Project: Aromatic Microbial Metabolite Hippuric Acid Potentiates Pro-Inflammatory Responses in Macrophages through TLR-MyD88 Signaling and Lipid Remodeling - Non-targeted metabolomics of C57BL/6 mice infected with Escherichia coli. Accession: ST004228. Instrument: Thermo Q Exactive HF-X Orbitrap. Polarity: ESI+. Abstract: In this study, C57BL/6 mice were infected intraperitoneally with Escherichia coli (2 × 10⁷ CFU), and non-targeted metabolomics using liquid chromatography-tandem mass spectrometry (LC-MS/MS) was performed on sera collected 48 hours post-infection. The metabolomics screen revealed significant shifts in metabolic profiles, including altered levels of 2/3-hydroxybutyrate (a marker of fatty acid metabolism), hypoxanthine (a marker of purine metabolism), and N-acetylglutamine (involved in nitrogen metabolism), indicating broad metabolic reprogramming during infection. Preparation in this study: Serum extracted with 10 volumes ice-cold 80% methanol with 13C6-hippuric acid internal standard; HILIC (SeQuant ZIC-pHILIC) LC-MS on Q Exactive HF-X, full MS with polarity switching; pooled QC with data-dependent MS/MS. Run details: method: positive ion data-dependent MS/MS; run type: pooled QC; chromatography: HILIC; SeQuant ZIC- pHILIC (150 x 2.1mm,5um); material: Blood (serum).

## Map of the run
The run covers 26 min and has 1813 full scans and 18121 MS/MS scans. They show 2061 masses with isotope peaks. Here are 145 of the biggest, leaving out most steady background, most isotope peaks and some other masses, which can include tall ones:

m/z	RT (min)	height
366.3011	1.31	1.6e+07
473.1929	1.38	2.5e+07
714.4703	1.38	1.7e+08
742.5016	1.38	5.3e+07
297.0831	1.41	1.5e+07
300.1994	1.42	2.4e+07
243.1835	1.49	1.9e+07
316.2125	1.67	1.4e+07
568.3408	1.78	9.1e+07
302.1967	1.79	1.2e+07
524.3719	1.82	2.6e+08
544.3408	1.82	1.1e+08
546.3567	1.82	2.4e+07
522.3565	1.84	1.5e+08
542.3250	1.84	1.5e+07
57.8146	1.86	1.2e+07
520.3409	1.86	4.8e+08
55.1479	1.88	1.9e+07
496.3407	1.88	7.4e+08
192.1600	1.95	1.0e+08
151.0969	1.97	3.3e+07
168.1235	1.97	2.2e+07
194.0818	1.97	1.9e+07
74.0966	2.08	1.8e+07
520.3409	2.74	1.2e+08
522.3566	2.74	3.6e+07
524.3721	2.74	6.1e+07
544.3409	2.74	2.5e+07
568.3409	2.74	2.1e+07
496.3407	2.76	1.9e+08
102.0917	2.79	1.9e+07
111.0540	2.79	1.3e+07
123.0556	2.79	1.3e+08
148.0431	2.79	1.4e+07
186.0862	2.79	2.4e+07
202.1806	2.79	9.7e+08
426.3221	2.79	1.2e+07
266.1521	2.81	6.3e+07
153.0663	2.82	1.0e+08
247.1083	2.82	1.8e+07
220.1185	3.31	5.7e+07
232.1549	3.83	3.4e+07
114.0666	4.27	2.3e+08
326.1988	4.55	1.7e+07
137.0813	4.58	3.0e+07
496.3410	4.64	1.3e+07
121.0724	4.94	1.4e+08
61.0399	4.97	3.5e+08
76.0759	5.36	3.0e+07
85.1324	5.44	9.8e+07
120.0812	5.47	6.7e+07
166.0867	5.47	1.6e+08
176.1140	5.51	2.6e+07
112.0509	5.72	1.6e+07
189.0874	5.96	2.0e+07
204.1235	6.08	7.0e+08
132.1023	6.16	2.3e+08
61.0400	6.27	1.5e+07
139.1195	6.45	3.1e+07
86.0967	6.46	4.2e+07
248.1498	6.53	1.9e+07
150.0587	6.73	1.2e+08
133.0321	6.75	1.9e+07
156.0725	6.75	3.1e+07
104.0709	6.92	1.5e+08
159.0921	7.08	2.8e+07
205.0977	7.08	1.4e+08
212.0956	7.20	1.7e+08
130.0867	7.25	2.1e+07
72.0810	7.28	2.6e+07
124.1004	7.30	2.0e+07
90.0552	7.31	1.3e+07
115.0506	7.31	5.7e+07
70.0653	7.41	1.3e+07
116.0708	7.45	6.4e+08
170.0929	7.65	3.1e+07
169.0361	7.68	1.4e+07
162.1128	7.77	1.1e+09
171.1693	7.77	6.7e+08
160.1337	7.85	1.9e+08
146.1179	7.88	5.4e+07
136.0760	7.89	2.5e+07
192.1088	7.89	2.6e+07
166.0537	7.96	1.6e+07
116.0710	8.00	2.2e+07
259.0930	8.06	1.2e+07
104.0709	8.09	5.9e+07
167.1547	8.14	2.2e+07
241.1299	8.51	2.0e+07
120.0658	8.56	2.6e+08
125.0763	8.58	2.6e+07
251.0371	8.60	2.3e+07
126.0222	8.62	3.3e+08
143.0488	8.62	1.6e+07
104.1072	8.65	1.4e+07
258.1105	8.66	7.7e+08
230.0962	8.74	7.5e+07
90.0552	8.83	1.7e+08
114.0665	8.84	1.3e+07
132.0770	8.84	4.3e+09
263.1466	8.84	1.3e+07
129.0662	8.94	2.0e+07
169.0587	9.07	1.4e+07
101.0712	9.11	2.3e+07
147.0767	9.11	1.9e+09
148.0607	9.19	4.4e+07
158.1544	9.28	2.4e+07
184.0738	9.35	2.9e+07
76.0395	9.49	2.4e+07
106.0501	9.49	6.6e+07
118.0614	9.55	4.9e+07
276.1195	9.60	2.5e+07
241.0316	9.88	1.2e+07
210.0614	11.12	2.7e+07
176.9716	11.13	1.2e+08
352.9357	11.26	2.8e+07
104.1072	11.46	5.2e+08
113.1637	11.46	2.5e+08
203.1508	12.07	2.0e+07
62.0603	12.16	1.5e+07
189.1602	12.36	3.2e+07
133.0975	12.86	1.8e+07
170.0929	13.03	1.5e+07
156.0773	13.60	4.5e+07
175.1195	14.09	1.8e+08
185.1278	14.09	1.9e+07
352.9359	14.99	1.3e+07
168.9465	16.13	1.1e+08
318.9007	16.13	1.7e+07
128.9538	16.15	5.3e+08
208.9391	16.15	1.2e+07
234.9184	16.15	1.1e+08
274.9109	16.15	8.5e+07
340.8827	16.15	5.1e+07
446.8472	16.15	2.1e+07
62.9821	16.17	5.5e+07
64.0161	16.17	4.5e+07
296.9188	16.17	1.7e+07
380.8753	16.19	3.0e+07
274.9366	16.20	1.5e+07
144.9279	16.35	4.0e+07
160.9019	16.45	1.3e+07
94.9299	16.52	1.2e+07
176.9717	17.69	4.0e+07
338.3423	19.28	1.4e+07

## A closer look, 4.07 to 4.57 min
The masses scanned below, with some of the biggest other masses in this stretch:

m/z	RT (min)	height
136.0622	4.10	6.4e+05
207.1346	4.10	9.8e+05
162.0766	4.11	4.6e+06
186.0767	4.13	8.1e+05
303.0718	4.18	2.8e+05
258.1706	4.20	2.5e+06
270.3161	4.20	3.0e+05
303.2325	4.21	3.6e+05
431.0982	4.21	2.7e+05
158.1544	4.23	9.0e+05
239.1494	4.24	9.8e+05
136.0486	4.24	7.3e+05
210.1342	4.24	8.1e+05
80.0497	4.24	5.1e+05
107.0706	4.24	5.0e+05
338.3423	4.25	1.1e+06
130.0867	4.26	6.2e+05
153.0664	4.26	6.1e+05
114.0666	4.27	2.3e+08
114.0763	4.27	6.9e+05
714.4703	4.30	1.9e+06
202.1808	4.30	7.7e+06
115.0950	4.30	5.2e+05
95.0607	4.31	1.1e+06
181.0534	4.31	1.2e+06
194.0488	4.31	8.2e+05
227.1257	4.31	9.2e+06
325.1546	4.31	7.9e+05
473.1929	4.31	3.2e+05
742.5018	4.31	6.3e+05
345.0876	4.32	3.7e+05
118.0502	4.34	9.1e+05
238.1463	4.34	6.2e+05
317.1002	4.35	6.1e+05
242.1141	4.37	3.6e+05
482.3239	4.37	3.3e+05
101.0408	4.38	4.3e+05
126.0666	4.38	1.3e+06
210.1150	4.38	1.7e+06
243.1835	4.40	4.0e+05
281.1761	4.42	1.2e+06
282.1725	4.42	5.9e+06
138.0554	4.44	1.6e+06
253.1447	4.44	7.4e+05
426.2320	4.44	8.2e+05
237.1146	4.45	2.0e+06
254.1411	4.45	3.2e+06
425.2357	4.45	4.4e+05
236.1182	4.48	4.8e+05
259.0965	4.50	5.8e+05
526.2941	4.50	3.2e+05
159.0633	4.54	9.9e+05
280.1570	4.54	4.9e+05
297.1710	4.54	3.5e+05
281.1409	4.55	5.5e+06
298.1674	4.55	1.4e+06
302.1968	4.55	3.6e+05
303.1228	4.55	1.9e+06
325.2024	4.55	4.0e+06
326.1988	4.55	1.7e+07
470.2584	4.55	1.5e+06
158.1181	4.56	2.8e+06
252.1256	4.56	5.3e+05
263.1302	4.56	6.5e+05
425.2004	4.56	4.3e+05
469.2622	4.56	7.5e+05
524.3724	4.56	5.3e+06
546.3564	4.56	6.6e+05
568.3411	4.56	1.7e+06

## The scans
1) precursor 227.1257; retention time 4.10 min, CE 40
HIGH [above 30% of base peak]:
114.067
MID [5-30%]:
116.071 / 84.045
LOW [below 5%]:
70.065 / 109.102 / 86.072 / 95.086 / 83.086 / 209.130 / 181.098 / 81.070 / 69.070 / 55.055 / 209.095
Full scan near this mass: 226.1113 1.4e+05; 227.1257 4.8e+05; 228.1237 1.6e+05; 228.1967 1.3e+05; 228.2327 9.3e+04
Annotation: Composition C8H15N6O2+; not identified further. (p = 0.96).
Peak assignments: 114.067: C4H8N3O+; 84.045: C4H6NO+; 70.065: C4H8N+

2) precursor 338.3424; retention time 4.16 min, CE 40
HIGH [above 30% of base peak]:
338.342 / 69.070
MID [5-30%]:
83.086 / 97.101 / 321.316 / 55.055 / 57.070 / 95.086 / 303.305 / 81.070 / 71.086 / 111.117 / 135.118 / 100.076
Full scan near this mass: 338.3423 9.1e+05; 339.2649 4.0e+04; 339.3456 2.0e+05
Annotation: Ion C22H44NO+, likely [M+H]+ of C22H43NO; structure open. (p = 0.94). Class: Fatty Acyls.
Peak assignments: 338.342: C22H44NO+ (precursor); 321.316: C22H41O+ (NH3 lost); 303.305: C22H39+ (H2O + NH3 lost); 135.118: C10H15+; 111.117: C8H15+; 100.076: C5H10NO+; 97.101: C7H13+; 95.086: C7H11+; 83.086: C6H11+; 81.070: C6H9+; 71.086: C5H11+; 69.070: C5H9+; 57.070: C4H9+; 55.055: C4H7+

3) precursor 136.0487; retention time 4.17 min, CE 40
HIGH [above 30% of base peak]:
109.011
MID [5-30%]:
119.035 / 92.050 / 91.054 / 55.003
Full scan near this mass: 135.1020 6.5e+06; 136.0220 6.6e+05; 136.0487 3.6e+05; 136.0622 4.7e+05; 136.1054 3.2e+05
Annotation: Composition C4H7N3NaO+; not identified further. Another ion of the same compound would help confirm this. The spectrum may be mixed.

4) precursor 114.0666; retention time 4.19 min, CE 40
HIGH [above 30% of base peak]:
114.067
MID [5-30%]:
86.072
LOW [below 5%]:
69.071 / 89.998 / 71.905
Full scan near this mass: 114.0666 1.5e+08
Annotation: Comes out with scan 3, and together they fit one molecule, C4H7N3O, as [M+Na]+ there and [M+H]+ here. So this ion is probably C4H8N3O+.
Possible structures for C4H7N3O [M+H]+ (probability): Creatinine, CN1CC(=O)NC1=N 0.18; something else 0.82
Peak assignments: 114.067: C4H8N3O+ (precursor); 86.072: C3H8N3+ (CO lost)

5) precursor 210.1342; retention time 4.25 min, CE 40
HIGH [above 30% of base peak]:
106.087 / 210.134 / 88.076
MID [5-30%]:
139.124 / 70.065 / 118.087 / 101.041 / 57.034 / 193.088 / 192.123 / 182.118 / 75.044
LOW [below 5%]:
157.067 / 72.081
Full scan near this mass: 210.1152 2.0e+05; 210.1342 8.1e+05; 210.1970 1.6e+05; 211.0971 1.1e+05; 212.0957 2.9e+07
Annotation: Likely bis-tris, OCCN(CCO)C(CO)(CO)CO (C8H19NO5, [M+H]+). (p = 0.85). Class: Organonitrogen compounds.
Possible structures for C8H19NO5 [M+H]+ (probability): bis-tris, OCCN(CCO)C(CO)(CO)CO 0.85; something else 0.15
Peak assignments: 210.134: C8H20NO5+ (precursor); 192.123: C8H18NO4+ (H2O lost); 118.087: C5H12NO2+ (C3H8O3 lost); 106.087: C4H12NO2+ from *N(CCO)CCO; 88.076: C4H10NO+; 75.044: C3H7O2+; 72.081: C4H10N+; 70.065: C4H8N+; 57.034: C3H5O+

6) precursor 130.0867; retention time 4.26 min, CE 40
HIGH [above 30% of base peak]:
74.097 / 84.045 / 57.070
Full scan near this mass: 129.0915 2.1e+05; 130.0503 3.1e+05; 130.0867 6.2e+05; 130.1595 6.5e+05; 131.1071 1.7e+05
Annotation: Ion C6H12NO2+, likely [M+H]+ of C6H11NO2; structure open. (p = 0.95).
Possible structures for C6H11NO2 [M+H]+ (probability): Pipecolic acid, O=C(O)C1CCCCN1 0.38; N-(2-methylpropyl)-2-oxoacetamide, CC(C)CNC(=O)C=O 0.04; something else 0.58
Peak assignments: 84.045: C4H6NO+ (C2H6O lost); 74.097: C4H12N+ (C2O2 lost); 57.070: C4H9+ (C2H3NO2 lost)

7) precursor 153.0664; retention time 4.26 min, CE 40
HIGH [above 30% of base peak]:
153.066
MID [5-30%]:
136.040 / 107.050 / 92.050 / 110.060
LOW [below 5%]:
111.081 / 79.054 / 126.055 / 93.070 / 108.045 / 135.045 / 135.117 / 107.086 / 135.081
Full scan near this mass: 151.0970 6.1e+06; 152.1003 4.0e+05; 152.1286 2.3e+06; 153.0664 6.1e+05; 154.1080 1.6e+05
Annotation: Composition C7H9N2O2+; not identified further. (p = 0.95).
Peak assignments: 153.066: C7H9N2O2+ (precursor); 136.040: C7H6NO2+ (NH3 lost); 126.055: C6H8NO2+ (HCN lost); 110.060: C6H8NO+ (HNCO lost); 108.045: C6H6NO+ (CH3NO lost); 92.050: C6H6N+ (CH3NO2 lost); 79.054: C6H7+ (CH2N2O2 lost)

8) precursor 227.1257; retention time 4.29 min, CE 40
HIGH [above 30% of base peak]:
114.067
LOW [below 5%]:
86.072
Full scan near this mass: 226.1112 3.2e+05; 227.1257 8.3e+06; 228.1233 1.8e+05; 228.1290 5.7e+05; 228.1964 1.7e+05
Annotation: Elutes with scan 4, and the two masses fit one molecule, C4H7N3O, as [M+H]+ there and [2M+H]+ here. The ion is then C8H15N6O2+.
Peak assignments: 114.067: C4H8N3O+

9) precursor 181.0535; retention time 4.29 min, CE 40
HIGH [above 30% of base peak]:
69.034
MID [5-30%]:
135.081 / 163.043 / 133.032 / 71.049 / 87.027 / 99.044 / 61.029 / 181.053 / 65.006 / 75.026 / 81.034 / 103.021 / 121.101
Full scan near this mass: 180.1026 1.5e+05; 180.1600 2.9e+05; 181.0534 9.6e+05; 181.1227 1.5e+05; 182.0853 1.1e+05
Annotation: Ion C6H13O4S+, likely [M+H]+ of C6H12O4S; structure open. (p = 0.83).
Possible structures for C6H12O4S [M+H]+ (probability): C[S+]([O-])C=CC(O)C(O)CO (in silico) 0.07; 5-(hydroxymethyl)-3-methylsulfanyloxolane-2,4-diol, CSC1C(O)OC(CO)C1O 0.04; 2-(hydroxymethyl)-4-methylsulfanyloxolane-3,4-diol, CSC1(O)COC(CO)C1O 0.03; something else 0.86
Peak assignments: 181.053: C6H13O4S+ (precursor); 163.043: C6H11O3S+ (H2O lost); 133.032: C5H9O2S+ (CH4O2 lost); 103.021: C4H7OS+ (C2H6O3 lost); 99.044: C5H7O2+; 87.027: C4H7S+ (C2H6O4 lost); 81.034: C5H5O+; 75.026: C3H7S+; 71.049: C4H7O+; 69.034: C4H5O+; 65.006: CH5OS+; 61.029: C2H5O2+

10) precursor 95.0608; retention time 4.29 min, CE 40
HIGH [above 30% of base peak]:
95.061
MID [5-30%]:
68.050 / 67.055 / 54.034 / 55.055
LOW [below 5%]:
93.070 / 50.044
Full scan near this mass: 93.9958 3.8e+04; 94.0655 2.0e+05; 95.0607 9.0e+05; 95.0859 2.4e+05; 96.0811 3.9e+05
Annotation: Composition C5H7N2+; not identified further. (p = 1.00).
Peak assignments: 95.061: C5H7N2+ (precursor); 68.050: C4H6N+ (HCN lost); 55.055: C4H7+ (CN2 lost); 54.034: C3H4N+ (C2H3N lost)

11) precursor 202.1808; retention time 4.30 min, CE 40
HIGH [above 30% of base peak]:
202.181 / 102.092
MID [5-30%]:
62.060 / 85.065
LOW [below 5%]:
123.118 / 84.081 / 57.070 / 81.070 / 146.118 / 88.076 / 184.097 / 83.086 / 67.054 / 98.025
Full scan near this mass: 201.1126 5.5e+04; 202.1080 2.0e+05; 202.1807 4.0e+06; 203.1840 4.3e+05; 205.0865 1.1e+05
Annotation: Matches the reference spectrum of 4-Hydroxy-1-(2-hydroxyethyl)-2,2,6,6-tetramethylpiperidine. Formula C11H23NO2, ion [M+H]+, structure CC1(C)CC(O)CC(C)(C)N1CCO. No standard was run, so an isomer is possible.
Peak assignments: 202.181: C11H24NO2+ (precursor); 146.118: C7H16NO2+ (C4H8 lost); 123.118: C9H15+; 102.092: C5H12NO+; 88.076: C4H10NO+; 85.065: C5H9O+; 84.081: C5H10N+ tetrahydropyridinium (piperidine type); 83.086: C6H11+; 81.070: C6H9+; 67.054: C5H7+; 62.060: C2H8NO+

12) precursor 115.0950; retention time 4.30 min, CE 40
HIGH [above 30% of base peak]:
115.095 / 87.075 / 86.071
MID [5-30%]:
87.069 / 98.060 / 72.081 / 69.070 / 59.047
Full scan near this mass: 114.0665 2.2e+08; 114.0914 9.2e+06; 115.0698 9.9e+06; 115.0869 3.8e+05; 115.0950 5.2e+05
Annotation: No annotation. The spectrum may be mixed.

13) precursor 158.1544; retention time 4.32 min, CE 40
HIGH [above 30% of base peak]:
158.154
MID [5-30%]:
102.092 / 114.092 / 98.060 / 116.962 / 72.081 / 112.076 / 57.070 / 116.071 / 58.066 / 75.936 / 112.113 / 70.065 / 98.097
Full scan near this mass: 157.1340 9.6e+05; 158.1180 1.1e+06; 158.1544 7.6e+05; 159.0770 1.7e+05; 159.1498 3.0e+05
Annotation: Ion C9H20NO+, likely [M+H]+ of C9H19NO; structure open. (p = 0.86) The spectrum may be mixed.
Peak assignments: 158.154: C9H20NO+ (precursor); 114.092: C6H12NO+ (C3H8 lost); 112.113: C7H14N+ (C2H6O lost); 102.092: C5H12NO+ (C4H8 lost); 98.097: C6H12N+ (C3H8O lost); 72.081: C4H10N+ (C5H10O lost); 70.065: C4H8N+ (C5H12O lost); 58.066: C3H8N+; 57.070: C4H9+

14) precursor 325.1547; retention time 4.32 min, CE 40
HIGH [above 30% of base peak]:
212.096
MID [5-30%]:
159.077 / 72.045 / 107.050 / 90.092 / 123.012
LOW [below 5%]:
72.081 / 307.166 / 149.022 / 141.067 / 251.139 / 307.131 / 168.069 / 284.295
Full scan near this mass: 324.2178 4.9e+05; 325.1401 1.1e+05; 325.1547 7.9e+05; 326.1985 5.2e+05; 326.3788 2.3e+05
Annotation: Formula candidates: C11H25N4O5S+ 0.62; C19H21N2O3+ 0.23. Top candidate: [M+H]+ of C11H24N4O5S. Assuming C11H25N4O5S+: assigned ions: 212.096 C7H18NO4S+, 159.077 C6H11N2O3+, 123.012 C3H7O3S+, 107.050 C7H7O+, 90.092 C4H12NO+, 72.045 C3H6NO+.

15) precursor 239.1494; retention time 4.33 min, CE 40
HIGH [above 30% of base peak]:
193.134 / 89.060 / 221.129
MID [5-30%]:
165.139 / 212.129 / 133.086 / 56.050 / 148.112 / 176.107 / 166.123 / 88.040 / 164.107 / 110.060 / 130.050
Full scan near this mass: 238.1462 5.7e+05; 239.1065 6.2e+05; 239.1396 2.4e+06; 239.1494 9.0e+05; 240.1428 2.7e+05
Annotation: Fragments with one fitting formula: 166.123 C10H16NO+, 165.139 C10H17N2+, 164.107 C10H14NO+, 133.086 C6H13O3+, 110.060 C6H8NO+, 89.060 C4H9O2+, 88.040 C3H6NO2+, 56.050 C3H6N+. Often a marker: 133.086 (polyethylene glycol unit), 89.060 (polyethylene glycol unit); isomers are possible. The spectrum may be mixed.

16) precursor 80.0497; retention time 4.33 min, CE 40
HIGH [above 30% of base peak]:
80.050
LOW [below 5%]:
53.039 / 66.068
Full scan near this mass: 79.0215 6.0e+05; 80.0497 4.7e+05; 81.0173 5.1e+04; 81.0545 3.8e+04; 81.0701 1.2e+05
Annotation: Composition C5H6N+; not identified further. A better scan would help confirm this. (p = 0.97).
Peak assignments: 80.050: C5H6N+ (precursor); 53.039: C4H5+ (HCN lost)

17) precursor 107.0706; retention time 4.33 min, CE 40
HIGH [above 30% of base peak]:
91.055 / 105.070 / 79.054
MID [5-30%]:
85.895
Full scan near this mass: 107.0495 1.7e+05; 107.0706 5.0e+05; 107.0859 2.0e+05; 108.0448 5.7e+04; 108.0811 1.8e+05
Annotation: Ion C4H11O3+, likely [M+H]+ of C4H10O3; structure open.

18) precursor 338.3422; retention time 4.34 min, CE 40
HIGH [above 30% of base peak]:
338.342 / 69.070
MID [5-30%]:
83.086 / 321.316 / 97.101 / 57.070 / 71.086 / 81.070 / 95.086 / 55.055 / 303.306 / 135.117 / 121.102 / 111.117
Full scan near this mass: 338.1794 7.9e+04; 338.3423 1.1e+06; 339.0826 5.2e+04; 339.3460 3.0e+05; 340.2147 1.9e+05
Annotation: Ion C22H44NO+, likely [M+H]+ of C22H43NO; structure open. (p = 0.93). Class: Fatty Acyls.
Peak assignments: 338.342: C22H44NO+ (precursor); 321.316: C22H41O+ (NH3 lost); 303.306: C22H39+ (H2O + NH3 lost); 135.117: C10H15+; 121.102: C9H13+; 111.117: C8H15+; 97.101: C7H13+; 95.086: C7H11+; 83.086: C6H11+; 81.070: C6H9+; 71.086: C5H11+; 69.070: C5H9+; 57.070: C4H9+; 55.055: C4H7+

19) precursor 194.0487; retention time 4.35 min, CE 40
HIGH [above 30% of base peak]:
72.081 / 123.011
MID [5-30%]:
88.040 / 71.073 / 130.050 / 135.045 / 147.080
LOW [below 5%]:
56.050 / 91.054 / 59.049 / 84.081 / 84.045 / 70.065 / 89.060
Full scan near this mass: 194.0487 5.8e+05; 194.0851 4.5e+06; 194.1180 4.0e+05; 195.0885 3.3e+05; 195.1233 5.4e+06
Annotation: Tentative composition C6H12NO4S+. (p = 0.64) The spectrum may be mixed.
Peak assignments: 130.050: C5H8NO3+ (CH4OS lost); 123.011: C3H7O3S+ (C3H5NO lost); 88.040: C3H6NO2+; 72.081: C4H10N+; 56.050: C3H6N+

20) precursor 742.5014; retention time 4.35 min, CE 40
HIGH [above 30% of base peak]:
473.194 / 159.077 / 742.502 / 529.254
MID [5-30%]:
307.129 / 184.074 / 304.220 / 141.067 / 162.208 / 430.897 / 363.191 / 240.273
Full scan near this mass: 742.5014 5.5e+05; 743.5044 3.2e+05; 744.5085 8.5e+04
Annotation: Tentative composition C42H68N3O8+. (p = 0.66).
Peak assignments: 742.502: C42H68N3O8+ (precursor); 529.254: C28H37N2O8+; 473.194: C24H29N2O8+; 363.191: C19H27N2O5+; 307.129: C15H19N2O5+; 304.220: C23H28+•; 159.077: C6H11N2O3+; 141.067: C6H9N2O2+

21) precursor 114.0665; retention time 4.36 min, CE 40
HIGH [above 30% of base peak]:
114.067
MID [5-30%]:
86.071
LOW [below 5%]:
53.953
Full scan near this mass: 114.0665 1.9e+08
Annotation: Appears at about the same time as scan 3, and the two masses fit one molecule, C4H7N3O, as [M+Na]+ there and [M+H]+ here. So this ion is probably C4H8N3O+.
Possible structures for C4H7N3O [M+H]+ (probability): Creatinine, CN1CC(=O)NC1=N 0.16; something else 0.84
Peak assignments: 114.067: C4H8N3O+ (precursor); 86.071: C3H8N3+ (CO lost)

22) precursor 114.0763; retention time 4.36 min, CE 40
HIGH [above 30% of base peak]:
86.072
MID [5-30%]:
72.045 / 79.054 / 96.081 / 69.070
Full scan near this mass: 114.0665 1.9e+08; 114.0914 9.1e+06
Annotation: Fragments with one fitting formula: 86.072 C3H8N3+. The spectrum may be mixed.

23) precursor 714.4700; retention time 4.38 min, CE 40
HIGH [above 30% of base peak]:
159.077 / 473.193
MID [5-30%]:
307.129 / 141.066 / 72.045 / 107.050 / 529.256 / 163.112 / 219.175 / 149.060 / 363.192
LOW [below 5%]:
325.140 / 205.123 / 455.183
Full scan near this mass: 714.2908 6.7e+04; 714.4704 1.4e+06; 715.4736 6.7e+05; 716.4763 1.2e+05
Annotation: Likely Antioxidant 697, CC(C)(C)c1cc(CCC(=O)OCCNC(=O)C(=O)NCCOC(=O)CCc2cc(C(C)(C)C)c(O)c(C(C)(C)C)c2)cc(C(C)(C)C)c1O (C40H60N2O8, [M+NH4]+). (p = 0.87). Class: Carboxylic acids and derivatives.
Possible structures for C40H60N2O8 [M+NH4]+ (probability): Antioxidant 697, CC(C)(C)c1cc(CCC(=O)OCCNC(=O)C(=O)NCCOC(=O)CCc2cc(C(C)(C)C)c(O)c(C(C)(C)C)c2)cc(C(C)(C)C)c1O 0.87; something else 0.13
Peak assignments: 529.256: C28H37N2O8+; 473.193: C24H29N2O8+; 363.192: C19H27N2O5+; 307.129: C15H19N2O5+; 219.175: C15H23O+ from *Cc1cc(C(C)(C)C)c(O)c(C(C)(C)C)c1; 163.112: C11H15O+; 159.077: C6H11N2O3+; 149.060: C9H9O2+; 141.066: C6H9N2O2+; 107.050: C7H7O+ hydroxybenzyl; 72.045: C3H6NO+

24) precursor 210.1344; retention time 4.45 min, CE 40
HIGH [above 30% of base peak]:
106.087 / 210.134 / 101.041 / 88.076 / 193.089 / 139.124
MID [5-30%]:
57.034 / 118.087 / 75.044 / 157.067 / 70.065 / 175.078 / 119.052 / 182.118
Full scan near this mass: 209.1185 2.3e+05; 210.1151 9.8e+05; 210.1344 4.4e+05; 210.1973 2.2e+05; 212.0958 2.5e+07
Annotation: Tentative composition C8H20NO5+. This spectrum alone may not be enough to confirm it. (p = 0.62) The spectrum may be mixed.
Possible structures for C8H19NO5 [M+H]+ (probability): bis-tris, OCCN(CCO)C(CO)(CO)CO 0.47; something else 0.53
Peak assignments: 210.134: C8H20NO5+ (precursor); 118.087: C5H12NO2+ (C3H8O3 lost); 106.087: C4H12NO2+; 88.076: C4H10NO+; 75.044: C3H7O2+; 70.065: C4H8N+; 57.034: C3H5O+

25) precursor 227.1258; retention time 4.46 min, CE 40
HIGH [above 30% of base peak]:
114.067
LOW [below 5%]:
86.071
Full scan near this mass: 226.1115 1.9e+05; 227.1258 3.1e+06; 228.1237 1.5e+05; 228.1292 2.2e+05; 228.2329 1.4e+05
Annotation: This mass peaks at the same time as that of scan 4, and together they fit one molecule, C4H7N3O, as [M+H]+ there and [2M+H]+ here. So this ion is probably C8H15N6O2+.
Peak assignments: 114.067: C4H8N3O+

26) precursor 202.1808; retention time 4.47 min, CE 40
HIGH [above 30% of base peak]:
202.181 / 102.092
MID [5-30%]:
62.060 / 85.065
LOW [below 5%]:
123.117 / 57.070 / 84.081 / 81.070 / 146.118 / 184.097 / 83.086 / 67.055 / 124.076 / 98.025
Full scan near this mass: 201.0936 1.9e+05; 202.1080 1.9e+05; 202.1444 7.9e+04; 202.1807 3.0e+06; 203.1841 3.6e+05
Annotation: C11H23NO2, seen as [M+H]+. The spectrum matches 4-Hydroxy-1-(2-hydroxyethyl)-2,2,6,6-tetramethylpiperidine, CC1(C)CC(O)CC(C)(C)N1CCO (MSI level 2). Regioisomers cannot be ruled out by MS2.
Peak assignments: 202.181: C11H24NO2+ (precursor); 146.118: C7H16NO2+ (C4H8 lost); 123.117: C9H15+; 102.092: C5H12NO+; 85.065: C5H9O+; 84.081: C5H10N+ tetrahydropyridinium (piperidine type); 83.086: C6H11+; 81.070: C6H9+; 67.055: C5H7+; 62.060: C2H8NO+

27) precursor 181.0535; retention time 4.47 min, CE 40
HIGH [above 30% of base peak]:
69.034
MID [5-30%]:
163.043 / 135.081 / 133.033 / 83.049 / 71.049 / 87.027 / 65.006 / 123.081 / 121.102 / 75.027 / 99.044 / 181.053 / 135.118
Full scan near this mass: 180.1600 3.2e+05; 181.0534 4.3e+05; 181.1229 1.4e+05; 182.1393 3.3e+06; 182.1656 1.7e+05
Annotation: Ion C6H13O4S+, likely [M+H]+ of C6H12O4S; structure open. (p = 0.82).
Possible structures for C6H12O4S [M+H]+ (probability): C[S+]([O-])C=CC(O)C(O)CO (in silico) 0.07; 5-(hydroxymethyl)-3-methylsulfanyloxolane-2,4-diol, CSC1C(O)OC(CO)C1O 0.04; 2-(hydroxymethyl)-4-methylsulfanyloxolane-3,4-diol, CSC1(O)COC(CO)C1O 0.03; something else 0.86
Peak assignments: 181.053: C6H13O4S+ (precursor); 163.043: C6H11O3S+ (H2O lost); 133.033: C5H9O2S+ (CH4O2 lost); 99.044: C5H7O2+; 87.027: C4H7S+ (C2H6O4 lost); 83.049: C5H7O+; 75.027: C3H7S+; 71.049: C4H7O+; 69.034: C4H5O+; 65.006: CH5OS+

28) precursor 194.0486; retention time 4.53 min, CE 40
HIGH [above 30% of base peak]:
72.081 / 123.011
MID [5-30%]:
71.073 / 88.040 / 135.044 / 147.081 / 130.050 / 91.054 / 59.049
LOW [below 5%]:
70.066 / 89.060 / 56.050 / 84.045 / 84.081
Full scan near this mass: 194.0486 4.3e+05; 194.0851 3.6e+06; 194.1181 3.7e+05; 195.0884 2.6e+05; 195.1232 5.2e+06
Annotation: Tentative composition C6H12NO4S+. (p = 0.64) The spectrum may be mixed.
Peak assignments: 130.050: C5H8NO3+ (CH4OS lost); 123.011: C3H7O3S+ (C3H5NO lost); 88.040: C3H6NO2+; 72.081: C4H10N+; 59.049: C3H7O+

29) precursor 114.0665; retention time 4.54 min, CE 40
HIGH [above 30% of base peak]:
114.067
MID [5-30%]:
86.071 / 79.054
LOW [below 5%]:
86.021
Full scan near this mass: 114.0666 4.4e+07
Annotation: This mass peaks at the same time as that of scan 3, and together they fit one molecule, C4H7N3O, as [M+Na]+ there and [M+H]+ here. The ion is then C4H8N3O+.
Possible structures for C4H7N3O [M+H]+ (probability): Creatinine, CN1CC(=O)NC1=N 0.30; something else 0.70
Peak assignments: 114.067: C4H8N3O+ (precursor); 86.071: C3H8N3+ (CO lost)

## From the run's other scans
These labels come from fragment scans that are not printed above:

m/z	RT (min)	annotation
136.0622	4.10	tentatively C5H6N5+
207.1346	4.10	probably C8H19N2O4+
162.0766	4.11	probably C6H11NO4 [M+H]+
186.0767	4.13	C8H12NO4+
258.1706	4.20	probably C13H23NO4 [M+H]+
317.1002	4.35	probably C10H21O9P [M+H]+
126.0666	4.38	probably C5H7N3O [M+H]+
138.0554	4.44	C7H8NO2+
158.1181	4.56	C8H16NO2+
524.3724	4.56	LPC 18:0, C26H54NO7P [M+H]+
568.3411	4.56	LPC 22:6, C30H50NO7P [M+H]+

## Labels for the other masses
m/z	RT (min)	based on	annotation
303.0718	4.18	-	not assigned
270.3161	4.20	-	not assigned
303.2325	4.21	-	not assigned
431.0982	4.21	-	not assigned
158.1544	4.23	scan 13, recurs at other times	probably C9H19NO [M+H]+ (the spectrum may be mixed) (perhaps background, or a peak's tail)
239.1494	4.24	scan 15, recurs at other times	not assigned (perhaps background, or a peak's tail)
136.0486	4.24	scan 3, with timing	probably [M+Na]+ of the molecule that gives 114.0666 (C4H7N3O)
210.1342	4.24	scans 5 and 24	likely bis-tris, C8H19NO5 [M+H]+, usually a lab contaminant
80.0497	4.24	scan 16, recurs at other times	probably C5H6N+ (perhaps background, or a peak's tail)
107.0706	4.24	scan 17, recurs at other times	probably C4H10O3 [M+H]+ (perhaps background, or a peak's tail)
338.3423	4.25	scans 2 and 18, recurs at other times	probably C22H43NO [M+H]+ (perhaps background, or a peak's tail)
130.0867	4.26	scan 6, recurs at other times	probably C6H11NO2 [M+H]+ (perhaps background, or a peak's tail)
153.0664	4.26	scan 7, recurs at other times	C7H9N2O2+ (perhaps background, or a peak's tail)
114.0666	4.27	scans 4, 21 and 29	probably C4H7N3O [M+H]+
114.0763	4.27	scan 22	not assigned
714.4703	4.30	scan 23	likely Antioxidant 697, C40H60N2O8 [M+NH4]+, usually a lab contaminant
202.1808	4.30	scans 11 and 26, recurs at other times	putatively 4-Hydroxy-1-(2-hydroxyethyl)-2,2,6,6-tetramethylpiperidine, C11H23NO2 [M+H]+, usually a lab contaminant (perhaps background, or a peak's tail)
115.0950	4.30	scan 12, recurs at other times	not assigned (perhaps background, or a peak's tail)
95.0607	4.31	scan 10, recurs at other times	C5H7N2+ (perhaps background, or a peak's tail)
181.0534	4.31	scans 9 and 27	probably C6H12O4S [M+H]+
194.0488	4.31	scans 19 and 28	tentatively C6H12NO4S+ (the spectrum may be mixed)
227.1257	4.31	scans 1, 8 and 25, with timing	probably [2M+H]+ of the molecule that gives 114.0666 (C4H7N3O)
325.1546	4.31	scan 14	not assigned
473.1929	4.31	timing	probably an in-source fragment of the molecule that gives 714.4703 (likely Antioxidant 697), usually a lab contaminant
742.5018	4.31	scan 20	tentatively C42H68N3O8+
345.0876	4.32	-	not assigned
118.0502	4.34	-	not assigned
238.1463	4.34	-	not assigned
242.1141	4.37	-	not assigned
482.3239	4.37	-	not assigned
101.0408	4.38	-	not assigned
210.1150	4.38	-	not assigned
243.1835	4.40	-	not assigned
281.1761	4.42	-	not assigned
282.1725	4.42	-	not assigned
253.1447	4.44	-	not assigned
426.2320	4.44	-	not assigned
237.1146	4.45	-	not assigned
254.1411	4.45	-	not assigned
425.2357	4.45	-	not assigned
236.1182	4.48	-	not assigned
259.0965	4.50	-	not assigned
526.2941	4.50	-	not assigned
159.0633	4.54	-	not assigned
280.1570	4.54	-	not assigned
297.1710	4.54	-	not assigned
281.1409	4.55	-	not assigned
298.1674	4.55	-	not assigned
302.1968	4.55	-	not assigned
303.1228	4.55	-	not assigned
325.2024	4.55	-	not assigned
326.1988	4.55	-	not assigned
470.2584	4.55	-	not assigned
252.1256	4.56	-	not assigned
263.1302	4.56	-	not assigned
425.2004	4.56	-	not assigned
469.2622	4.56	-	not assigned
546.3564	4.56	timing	probably [M+Na]+ of the molecule that gives 524.3724 (LPC 18:0)

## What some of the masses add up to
- At 4.27 min, 3 masses probably come from one molecule, C4H7N3O: 114.0666 [M+H]+, 136.0486 [M+Na]+ and 227.1257 [2M+H]+.
- At 4.30 min, 2 masses probably come from one molecule, likely Antioxidant 697 (C40H60N2O8), usually a lab contaminant: 714.4703 [M+NH4]+ and 473.1929 fragment.
- At 4.56 min, 2 masses probably come from one molecule, LPC 18:0 (C26H54NO7P): 524.3724 [M+H]+ and 546.3564 [M+Na]+.